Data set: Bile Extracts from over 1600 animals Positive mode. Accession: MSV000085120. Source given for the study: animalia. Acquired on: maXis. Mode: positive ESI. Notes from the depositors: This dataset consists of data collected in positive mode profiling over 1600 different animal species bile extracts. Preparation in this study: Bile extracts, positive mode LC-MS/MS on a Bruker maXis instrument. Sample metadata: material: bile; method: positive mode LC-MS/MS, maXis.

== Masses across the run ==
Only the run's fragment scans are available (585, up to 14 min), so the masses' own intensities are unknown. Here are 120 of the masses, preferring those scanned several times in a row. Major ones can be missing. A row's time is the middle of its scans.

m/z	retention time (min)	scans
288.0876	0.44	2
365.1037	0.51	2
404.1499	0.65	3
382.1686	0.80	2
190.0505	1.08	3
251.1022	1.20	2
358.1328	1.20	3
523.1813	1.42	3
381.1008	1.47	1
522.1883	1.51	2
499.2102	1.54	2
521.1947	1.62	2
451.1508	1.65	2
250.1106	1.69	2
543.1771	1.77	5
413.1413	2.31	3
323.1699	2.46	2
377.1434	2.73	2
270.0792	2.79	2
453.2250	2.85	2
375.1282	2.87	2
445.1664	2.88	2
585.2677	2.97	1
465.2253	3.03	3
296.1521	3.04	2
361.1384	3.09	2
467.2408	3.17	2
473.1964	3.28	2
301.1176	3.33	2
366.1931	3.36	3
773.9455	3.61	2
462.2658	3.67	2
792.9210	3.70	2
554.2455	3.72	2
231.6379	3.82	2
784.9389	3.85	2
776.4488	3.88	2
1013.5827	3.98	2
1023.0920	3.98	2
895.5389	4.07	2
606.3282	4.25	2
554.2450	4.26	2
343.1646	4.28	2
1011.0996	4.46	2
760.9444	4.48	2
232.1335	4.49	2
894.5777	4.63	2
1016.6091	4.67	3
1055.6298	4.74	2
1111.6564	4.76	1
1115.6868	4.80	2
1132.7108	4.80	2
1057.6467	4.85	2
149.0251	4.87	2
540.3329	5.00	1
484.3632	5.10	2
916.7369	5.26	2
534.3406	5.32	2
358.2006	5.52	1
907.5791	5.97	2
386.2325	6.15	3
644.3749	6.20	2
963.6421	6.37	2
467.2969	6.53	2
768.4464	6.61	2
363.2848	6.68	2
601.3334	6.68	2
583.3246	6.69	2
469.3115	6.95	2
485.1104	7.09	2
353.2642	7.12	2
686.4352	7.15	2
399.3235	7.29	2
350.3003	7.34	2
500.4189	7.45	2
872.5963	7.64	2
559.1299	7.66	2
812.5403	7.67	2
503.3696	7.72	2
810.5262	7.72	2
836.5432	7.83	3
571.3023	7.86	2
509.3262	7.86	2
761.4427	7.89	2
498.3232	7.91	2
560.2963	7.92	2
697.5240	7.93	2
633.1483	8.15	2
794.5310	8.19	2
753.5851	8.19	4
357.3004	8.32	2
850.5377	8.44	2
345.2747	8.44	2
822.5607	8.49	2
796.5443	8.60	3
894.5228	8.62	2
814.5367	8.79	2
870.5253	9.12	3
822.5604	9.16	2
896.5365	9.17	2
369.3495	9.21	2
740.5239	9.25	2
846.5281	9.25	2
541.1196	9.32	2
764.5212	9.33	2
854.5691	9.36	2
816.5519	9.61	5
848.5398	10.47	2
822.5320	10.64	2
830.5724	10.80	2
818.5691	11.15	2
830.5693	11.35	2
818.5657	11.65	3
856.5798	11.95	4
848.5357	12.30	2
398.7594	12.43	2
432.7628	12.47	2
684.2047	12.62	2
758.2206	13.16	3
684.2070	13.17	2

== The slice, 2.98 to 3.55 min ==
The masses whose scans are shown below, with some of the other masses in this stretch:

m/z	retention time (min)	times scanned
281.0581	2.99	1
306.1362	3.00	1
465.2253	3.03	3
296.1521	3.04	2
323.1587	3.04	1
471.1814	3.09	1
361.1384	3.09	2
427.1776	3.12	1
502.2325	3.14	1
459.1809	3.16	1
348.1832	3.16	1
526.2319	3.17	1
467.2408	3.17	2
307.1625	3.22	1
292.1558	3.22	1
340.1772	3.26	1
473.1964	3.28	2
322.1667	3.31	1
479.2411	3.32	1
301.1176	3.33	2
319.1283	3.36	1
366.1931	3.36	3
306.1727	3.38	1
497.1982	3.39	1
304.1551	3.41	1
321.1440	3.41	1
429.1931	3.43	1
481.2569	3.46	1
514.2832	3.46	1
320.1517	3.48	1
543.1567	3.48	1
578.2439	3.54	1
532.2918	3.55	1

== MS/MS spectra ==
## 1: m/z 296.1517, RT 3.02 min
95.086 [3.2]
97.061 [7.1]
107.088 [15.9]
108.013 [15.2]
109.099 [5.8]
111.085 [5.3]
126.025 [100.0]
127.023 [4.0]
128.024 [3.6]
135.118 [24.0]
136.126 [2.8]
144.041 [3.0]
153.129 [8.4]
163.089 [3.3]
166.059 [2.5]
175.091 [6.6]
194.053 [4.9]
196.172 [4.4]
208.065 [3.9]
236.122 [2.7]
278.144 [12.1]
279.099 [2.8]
Best ion formula, uncertain: C12H26NO5S+. Some main peaks are unassigned, so the spectrum may be mixed.

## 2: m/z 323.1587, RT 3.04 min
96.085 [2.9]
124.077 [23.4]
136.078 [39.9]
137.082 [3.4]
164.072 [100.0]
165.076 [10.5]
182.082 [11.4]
Ion formula C16H23N2O5+; adduct and structure open. A better scan would help confirm this.

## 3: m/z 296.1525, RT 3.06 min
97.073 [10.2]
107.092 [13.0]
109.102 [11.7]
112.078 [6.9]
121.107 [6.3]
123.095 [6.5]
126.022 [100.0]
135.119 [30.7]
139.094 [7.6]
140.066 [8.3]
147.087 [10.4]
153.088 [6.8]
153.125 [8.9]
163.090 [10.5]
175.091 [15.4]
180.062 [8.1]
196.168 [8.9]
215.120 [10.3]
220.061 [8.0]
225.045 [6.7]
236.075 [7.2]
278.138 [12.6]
Small ions: 109.102 C8H13+.

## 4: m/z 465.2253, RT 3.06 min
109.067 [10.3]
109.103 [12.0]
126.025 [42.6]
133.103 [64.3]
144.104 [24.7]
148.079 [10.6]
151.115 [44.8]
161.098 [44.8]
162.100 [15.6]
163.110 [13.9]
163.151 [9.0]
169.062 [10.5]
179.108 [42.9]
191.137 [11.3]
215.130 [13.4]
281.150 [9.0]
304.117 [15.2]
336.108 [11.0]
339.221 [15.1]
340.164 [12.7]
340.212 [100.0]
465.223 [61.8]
No annotation.

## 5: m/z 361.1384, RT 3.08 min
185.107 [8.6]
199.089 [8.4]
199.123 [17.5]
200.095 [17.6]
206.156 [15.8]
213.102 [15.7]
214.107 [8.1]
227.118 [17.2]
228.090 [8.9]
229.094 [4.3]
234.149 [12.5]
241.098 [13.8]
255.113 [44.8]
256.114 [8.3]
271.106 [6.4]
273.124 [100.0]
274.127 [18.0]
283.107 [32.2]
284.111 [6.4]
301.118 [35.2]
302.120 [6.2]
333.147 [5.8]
Ion C18H21N2O6+, likely [M+H]+ of C18H20N2O6; structure open.
Peak assignments:
  185.107 = C12H13N2+
  199.123 = C13H15N2+
  200.095 = C12H12N2O+•
  213.102 = C13H13N2O+
  214.107 = C10H16NO4+
  227.118 = C14H15N2O+
  241.098 = C14H13N2O2+
  255.113 = C15H15N2O2+
  271.106 = C15H15N2O3+ (C3H6O3 lost)
  273.124 = C15H17N2O3+ (C3H4O3 lost)
  283.107 = C16H15N2O3+ (C2H6O3 lost)
  301.118 = C16H17N2O4+ (C2H4O2 lost)

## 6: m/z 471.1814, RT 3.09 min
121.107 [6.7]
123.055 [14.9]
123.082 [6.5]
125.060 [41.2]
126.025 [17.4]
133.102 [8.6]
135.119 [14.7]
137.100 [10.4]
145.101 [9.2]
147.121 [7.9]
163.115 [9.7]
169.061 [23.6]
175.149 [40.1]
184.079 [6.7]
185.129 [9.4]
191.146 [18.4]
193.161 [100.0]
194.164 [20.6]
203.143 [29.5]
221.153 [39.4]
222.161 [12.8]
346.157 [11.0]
Small ions: 145.101 C11H13+, 125.060 C7H9O2+.

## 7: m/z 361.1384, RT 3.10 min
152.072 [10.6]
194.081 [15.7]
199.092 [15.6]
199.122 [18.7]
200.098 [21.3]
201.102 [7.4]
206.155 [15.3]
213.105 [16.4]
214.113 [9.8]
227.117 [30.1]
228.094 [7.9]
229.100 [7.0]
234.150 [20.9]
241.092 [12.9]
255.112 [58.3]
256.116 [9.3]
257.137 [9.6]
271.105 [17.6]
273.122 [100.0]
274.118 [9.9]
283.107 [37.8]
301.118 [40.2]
Ion C18H21N2O6+, likely [M+H]+ of C18H20N2O6; structure open.
Peak assignments:
  194.081 = C10H12NO3+
  199.122 = C13H15N2+
  227.117 = C14H15N2O+
  255.112 = C15H15N2O2+
  271.105 = C12H17NO6+•
  273.122 = C15H17N2O3+ (C3H4O3 lost)
  283.107 = C16H15N2O3+ (C2H6O3 lost)
  301.118 = C16H17N2O4+ (C2H4O2 lost)

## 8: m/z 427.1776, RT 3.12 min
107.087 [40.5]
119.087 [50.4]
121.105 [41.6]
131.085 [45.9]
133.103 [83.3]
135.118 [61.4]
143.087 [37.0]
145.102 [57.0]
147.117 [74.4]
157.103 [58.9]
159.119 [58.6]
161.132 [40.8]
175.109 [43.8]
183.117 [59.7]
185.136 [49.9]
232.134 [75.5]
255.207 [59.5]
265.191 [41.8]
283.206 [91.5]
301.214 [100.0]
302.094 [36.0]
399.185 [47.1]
Best ion formula, uncertain: C21H31O7S+.

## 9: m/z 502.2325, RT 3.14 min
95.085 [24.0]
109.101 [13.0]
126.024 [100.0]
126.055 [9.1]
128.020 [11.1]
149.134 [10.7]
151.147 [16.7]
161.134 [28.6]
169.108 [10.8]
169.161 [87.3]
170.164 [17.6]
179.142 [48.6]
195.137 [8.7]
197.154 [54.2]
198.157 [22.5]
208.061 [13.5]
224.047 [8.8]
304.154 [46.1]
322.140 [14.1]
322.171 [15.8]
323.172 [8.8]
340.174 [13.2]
Precursor loses C6H12O6 to 322.171. Small ions: 126.055 C6H8NO2+, 109.101 C8H13+, 95.085 C7H11+.

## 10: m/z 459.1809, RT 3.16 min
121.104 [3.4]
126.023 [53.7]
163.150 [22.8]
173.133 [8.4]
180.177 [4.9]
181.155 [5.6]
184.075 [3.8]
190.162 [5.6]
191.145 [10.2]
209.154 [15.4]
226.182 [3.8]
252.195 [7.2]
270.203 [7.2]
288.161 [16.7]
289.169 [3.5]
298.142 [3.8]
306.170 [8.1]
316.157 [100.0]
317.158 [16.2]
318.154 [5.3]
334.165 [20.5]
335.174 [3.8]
Ion C17H35N2O8S2+, likely [M+H]+ of C17H34N2O8S2; structure open.
Structure candidates for C17H34N2O8S2 [M+H]+, most likely first:
  O=C(CCCCCCCCCCCC(=O)NCCS(=O)(=O)O)NCCS(=O)(=O)O (in silico): 20%
  none of these: 80%
Peak assignments:
  126.023 = C5H6N2S+•
  173.133 = C13H17+
  190.162 = C10H24NS+
  209.154 = C13H21O2+
  252.195 = C15H26NO2+
  288.161 = C14H26NO3S+
  316.157 = C15H26NO4S+

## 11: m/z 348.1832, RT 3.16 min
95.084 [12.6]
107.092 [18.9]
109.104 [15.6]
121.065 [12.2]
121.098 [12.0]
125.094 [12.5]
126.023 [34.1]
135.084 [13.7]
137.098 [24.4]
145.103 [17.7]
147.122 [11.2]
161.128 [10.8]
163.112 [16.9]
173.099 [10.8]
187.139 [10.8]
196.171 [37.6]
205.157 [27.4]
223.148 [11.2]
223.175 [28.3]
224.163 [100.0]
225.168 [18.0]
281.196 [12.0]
Best ion formula, uncertain: C16H30NO5S+.

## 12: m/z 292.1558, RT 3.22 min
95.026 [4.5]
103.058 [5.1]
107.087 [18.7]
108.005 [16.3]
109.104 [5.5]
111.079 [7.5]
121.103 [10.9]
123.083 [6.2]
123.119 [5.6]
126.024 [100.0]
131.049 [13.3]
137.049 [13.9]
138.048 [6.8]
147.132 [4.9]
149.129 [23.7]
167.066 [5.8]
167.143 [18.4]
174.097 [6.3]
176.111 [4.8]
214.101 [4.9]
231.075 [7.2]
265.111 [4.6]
Best ion formula, uncertain: C13H26NO4S+. Some main peaks are unassigned, so the spectrum may be mixed.

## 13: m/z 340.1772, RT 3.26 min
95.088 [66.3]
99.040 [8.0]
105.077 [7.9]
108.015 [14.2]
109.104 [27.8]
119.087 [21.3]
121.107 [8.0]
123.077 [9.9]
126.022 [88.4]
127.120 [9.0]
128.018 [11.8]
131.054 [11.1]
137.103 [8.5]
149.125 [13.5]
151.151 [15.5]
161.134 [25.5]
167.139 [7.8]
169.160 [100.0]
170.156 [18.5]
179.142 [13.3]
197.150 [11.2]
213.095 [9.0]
Best ion formula, uncertain: C14H30NO6S+.

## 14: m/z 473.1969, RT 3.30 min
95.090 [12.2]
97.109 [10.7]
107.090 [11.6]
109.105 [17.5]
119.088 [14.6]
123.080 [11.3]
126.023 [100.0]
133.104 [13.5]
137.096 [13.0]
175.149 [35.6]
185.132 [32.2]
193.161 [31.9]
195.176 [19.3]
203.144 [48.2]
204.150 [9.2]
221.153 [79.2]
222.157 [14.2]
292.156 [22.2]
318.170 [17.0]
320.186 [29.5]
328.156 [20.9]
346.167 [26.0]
Best ion formula, uncertain: C20H34NaO11+. The call may need more than this one scan.

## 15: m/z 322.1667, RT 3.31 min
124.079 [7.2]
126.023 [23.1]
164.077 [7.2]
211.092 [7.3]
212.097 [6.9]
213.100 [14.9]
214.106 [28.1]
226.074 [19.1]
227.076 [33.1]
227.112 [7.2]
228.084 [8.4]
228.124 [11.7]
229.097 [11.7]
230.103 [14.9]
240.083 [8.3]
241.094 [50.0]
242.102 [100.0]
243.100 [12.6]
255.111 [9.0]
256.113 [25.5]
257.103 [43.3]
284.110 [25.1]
Best ion formula, uncertain: C14H28NO5S+. This ion alone may not settle the call. Some main peaks are unassigned, so the spectrum may be mixed.

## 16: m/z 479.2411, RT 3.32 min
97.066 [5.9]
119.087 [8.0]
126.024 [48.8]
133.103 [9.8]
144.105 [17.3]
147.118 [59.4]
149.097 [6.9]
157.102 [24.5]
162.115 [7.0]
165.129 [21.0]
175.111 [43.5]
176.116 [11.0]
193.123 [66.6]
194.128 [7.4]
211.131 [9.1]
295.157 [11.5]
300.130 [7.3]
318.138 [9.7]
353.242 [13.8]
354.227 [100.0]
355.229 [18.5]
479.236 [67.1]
Small ions: 157.102 C12H13+, 149.097 C10H13O+.

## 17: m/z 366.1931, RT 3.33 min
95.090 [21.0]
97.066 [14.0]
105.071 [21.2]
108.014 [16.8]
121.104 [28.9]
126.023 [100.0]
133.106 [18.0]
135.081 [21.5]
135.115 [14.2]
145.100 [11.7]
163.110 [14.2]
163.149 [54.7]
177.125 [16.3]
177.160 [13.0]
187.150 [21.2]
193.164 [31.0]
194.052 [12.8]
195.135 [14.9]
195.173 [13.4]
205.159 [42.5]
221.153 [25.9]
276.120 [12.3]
Best ion formula, uncertain: C16H32NO6S+. A better scan would help confirm this.

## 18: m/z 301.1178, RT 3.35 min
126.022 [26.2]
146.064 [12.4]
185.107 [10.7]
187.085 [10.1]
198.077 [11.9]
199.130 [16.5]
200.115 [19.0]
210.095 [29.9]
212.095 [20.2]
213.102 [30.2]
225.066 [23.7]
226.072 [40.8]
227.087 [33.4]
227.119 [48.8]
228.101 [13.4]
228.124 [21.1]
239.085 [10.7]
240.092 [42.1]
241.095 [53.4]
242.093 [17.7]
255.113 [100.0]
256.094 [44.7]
Ion C16H17N2O4+, likely [M+H]+ of C16H16N2O4; structure open.
Peak assignments:
  185.107 = C12H13N2+
  187.085 = C11H11N2O+
  198.077 = C9H12NO4+
  212.095 = C13H12N2O+•
  213.102 = C13H13N2O+ (C3H4O3 lost)
  225.066 = C13H9N2O2+ (C3H8O2 lost)
  226.072 = C13H10N2O2+•
  227.119 = C14H15N2O+ (C2H2O3 lost)
  228.101 = C14H14NO2+ (C2H3NO2 lost)
  241.095 = C14H13N2O2+ (C2H4O2 lost)
  242.093 = C15H14O3+•
  255.113 = C15H15N2O2+ (CH2O2 lost)

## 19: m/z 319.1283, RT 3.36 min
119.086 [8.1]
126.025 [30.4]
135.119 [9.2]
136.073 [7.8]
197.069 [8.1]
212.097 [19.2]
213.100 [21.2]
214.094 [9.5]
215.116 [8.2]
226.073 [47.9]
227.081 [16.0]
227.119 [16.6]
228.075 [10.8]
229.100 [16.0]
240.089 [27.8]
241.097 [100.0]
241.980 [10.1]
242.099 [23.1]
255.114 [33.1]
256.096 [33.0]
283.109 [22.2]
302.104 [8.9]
Ion C16H19N2O5+, likely [M+H]+ of C16H18N2O5; structure open.
Structure candidates for C16H18N2O5 [M+H]+, most likely first:
  C=CC1=C(C)C(O)(C=C2NC(=O)C(CCC(=O)O)=C2C)NC1=O: 9%
  C=CC1=C(C)C(=O)NC1(O)C=C1NC(=O)C(CCC(=O)O)=C1C: 8%
  C=CC1=C(C)C(=O)NC1=CC1(O)NC(=O)C(CCC(=O)O)=C1C: 5%
  none of these: 78%
Peak assignments:
  119.086 = C9H11+
  197.069 = C12H9N2O+
  213.100 = C10H15NO4+•
  226.073 = C13H10N2O2+•
  227.081 = C13H11N2O2+ (C3H8O3 lost)
  227.119 = C14H15N2O+ (C2H4O4 lost)
  240.089 = C14H12N2O2+•
  241.097 = C14H13N2O2+ (C2H6O3 lost)
  256.096 = C15H14NO3+ (CH5NO2 lost)
  283.109 = C16H15N2O3+ (2 H2O lost)
  302.104 = C16H16NO5+ (NH3 lost)

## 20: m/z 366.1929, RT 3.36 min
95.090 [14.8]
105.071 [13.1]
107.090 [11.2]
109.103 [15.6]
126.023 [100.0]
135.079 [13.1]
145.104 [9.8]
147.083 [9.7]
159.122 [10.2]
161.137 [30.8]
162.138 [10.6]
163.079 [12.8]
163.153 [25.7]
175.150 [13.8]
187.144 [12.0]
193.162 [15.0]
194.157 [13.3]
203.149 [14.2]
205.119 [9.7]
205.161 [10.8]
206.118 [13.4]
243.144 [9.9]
Best ion formula, uncertain: C16H32NO6S+. A better scan would help confirm this.

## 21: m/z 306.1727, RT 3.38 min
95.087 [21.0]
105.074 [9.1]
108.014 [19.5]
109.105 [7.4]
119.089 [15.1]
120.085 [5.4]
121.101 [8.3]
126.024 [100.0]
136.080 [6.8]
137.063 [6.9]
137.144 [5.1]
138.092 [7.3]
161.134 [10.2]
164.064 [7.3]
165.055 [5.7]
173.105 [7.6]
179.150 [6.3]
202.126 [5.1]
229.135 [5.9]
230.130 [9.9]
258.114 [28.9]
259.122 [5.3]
Ion formula C14H28NO4S+; adduct and structure open. Some main peaks are unassigned, so the spectrum may be mixed.

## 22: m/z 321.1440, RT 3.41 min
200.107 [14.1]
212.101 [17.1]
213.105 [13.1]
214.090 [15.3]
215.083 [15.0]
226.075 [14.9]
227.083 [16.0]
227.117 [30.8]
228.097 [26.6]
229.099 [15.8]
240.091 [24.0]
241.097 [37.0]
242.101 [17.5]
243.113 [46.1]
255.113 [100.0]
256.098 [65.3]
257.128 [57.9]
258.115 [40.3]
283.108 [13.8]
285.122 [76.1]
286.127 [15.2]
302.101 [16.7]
Ion C16H21N2O5+, likely [M+H]+ of C16H20N2O5; structure open.
Structure candidates for C16H20N2O5 [M+H]+, most likely first:
  Cc1ncc(CO)c(Cc2nc(C)c(O)c(CO)c2CO)c1O: 35%
  Cc1ncc(CO)c(C(CO)c2[nH]cc(C)c(=O)c2CO)c1O: 10%
  Cc1ncc(CO)c(CO)c1Oc1c(C)ncc(CO)c1CO: 9%
  Cc1ncc(Cc2nc(C)c(O)c(CO)c2CO)c(CO)c1O: 6%
  none of these: 40%
Peak assignments:
  200.107 = C13H14NO+
  226.075 = C13H10N2O2+•
  227.117 = C14H15N2O+ (C2H6O4 lost)
  240.091 = C14H12N2O2+•
  241.097 = C14H13N2O2+
  243.113 = C14H15N2O2+ (C2H6O3 lost)
  255.113 = C15H15N2O2+
  256.098 = C15H14NO3+
  257.128 = C15H17N2O2+ (CH2O2 + H2O lost)
  285.122 = C16H17N2O3+ (2 H2O lost)

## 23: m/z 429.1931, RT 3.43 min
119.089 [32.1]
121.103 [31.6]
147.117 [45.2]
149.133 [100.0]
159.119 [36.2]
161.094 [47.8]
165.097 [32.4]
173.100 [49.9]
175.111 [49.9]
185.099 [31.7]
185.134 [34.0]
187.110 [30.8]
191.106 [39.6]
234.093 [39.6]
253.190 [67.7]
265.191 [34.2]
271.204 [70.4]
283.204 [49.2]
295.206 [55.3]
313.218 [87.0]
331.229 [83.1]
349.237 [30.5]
Precursor loses SO3 to 349.237. Small ions: 147.117 C11H15+.

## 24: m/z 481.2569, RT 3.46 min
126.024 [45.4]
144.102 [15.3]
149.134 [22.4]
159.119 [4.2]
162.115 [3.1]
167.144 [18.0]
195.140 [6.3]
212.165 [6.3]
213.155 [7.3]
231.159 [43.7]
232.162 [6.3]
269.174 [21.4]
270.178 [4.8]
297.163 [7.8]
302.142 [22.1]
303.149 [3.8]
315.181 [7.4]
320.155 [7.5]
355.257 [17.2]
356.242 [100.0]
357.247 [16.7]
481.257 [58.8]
Ion C21H41N2O8S+, likely [M+H]+ of C21H40N2O8S; structure open. Class: Fatty Acyls.
Structure candidates for C21H40N2O8S [M+H]+, most likely first:
  C[N+](C)(C)CC(CC(=O)[O-])OC(=O)CCCCCCCCCCC(=O)NCCS(=O)(=O)O (in silico): 22%
  none of these: 78%
Peak assignments:
  126.024 = C5H6N2S+•
  144.102 = C7H14NO2+
  212.165 = C12H22NO2+
  231.159 = C12H23O4+
  269.174 = C15H25O4+
  297.163 = C11H25N2O7+
  302.142 = C14H24NO4S+
  315.181 = C16H27O6+
  355.257 = C19H35N2O4+
  356.242 = C19H34NO5+
  481.257 = C21H41N2O8S+ precursor

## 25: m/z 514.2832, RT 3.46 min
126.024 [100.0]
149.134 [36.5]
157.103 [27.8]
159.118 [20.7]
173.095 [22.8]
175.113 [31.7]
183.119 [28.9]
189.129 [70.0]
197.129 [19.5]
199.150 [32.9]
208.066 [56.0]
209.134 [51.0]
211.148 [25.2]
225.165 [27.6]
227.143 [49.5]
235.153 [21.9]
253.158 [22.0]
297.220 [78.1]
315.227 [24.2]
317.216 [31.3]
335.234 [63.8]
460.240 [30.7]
Ion formula C26H44NO7S+; adduct and structure open. Class: Steroids and steroid derivatives.
Peak assignments:
  173.095 = C12H13O+
  183.119 = C11H19S+
  189.129 = C10H21OS+
  199.150 = C12H23S+
  211.148 = C16H19+
  225.165 = C14H25S+
  227.143 = C16H19O+
  253.158 = C18H21O+
  297.220 = C21H29O+
  317.216 = C17H33O3S+

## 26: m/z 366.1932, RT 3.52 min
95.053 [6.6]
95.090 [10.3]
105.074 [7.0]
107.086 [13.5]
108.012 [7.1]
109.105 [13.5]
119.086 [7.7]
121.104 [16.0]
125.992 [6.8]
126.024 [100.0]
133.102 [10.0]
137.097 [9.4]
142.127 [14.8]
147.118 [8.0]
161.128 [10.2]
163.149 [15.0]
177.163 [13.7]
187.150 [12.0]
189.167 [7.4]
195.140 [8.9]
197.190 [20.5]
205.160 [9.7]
Best ion formula, uncertain: C16H32NO6S+. Some main peaks are unassigned, so the spectrum may be mixed.

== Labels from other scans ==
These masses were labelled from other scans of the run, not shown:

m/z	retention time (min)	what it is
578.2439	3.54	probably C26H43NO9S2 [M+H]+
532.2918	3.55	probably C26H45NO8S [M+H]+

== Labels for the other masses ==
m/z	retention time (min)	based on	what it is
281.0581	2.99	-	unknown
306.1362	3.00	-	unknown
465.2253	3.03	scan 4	unknown
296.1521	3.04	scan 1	tentatively C12H26NO5S+ (the spectrum may be mixed)
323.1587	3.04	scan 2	probably C16H23N2O5+
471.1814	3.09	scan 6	unknown
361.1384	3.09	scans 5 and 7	probably C18H20N2O6 [M+H]+
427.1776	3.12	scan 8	tentatively C21H31O7S+
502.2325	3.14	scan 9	unknown
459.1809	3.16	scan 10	probably C17H34N2O8S2 [M+H]+
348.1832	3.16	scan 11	tentatively C16H30NO5S+
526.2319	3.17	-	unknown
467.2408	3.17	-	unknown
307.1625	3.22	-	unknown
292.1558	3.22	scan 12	tentatively C13H26NO4S+ (the spectrum may be mixed)
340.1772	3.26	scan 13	tentatively C14H30NO6S+
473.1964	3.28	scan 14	tentatively C20H34NaO11+
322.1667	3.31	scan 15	tentatively C14H28NO5S+ (the spectrum may be mixed)
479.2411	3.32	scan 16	unknown
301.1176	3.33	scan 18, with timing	probably [M+H-H2O]+ of the molecule that gives 319.1283 (C16H18N2O5)
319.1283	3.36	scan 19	probably C16H18N2O5 [M+H]+
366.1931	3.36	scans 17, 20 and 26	tentatively C16H32NO6S+
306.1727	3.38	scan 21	probably C14H28NO4S+ (the spectrum may be mixed)
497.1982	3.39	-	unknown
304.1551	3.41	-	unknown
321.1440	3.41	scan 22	probably C16H20N2O5 [M+H]+
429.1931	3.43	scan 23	unknown
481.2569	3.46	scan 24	probably C21H40N2O8S [M+H]+
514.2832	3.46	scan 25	C26H44NO7S+
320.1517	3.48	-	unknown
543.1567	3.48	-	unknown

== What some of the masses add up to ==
- At 3.36 min, 2 masses probably come from one molecule, C16H18N2O5: 319.1283 [M+H]+ and 301.1176 [M+H-H2O]+.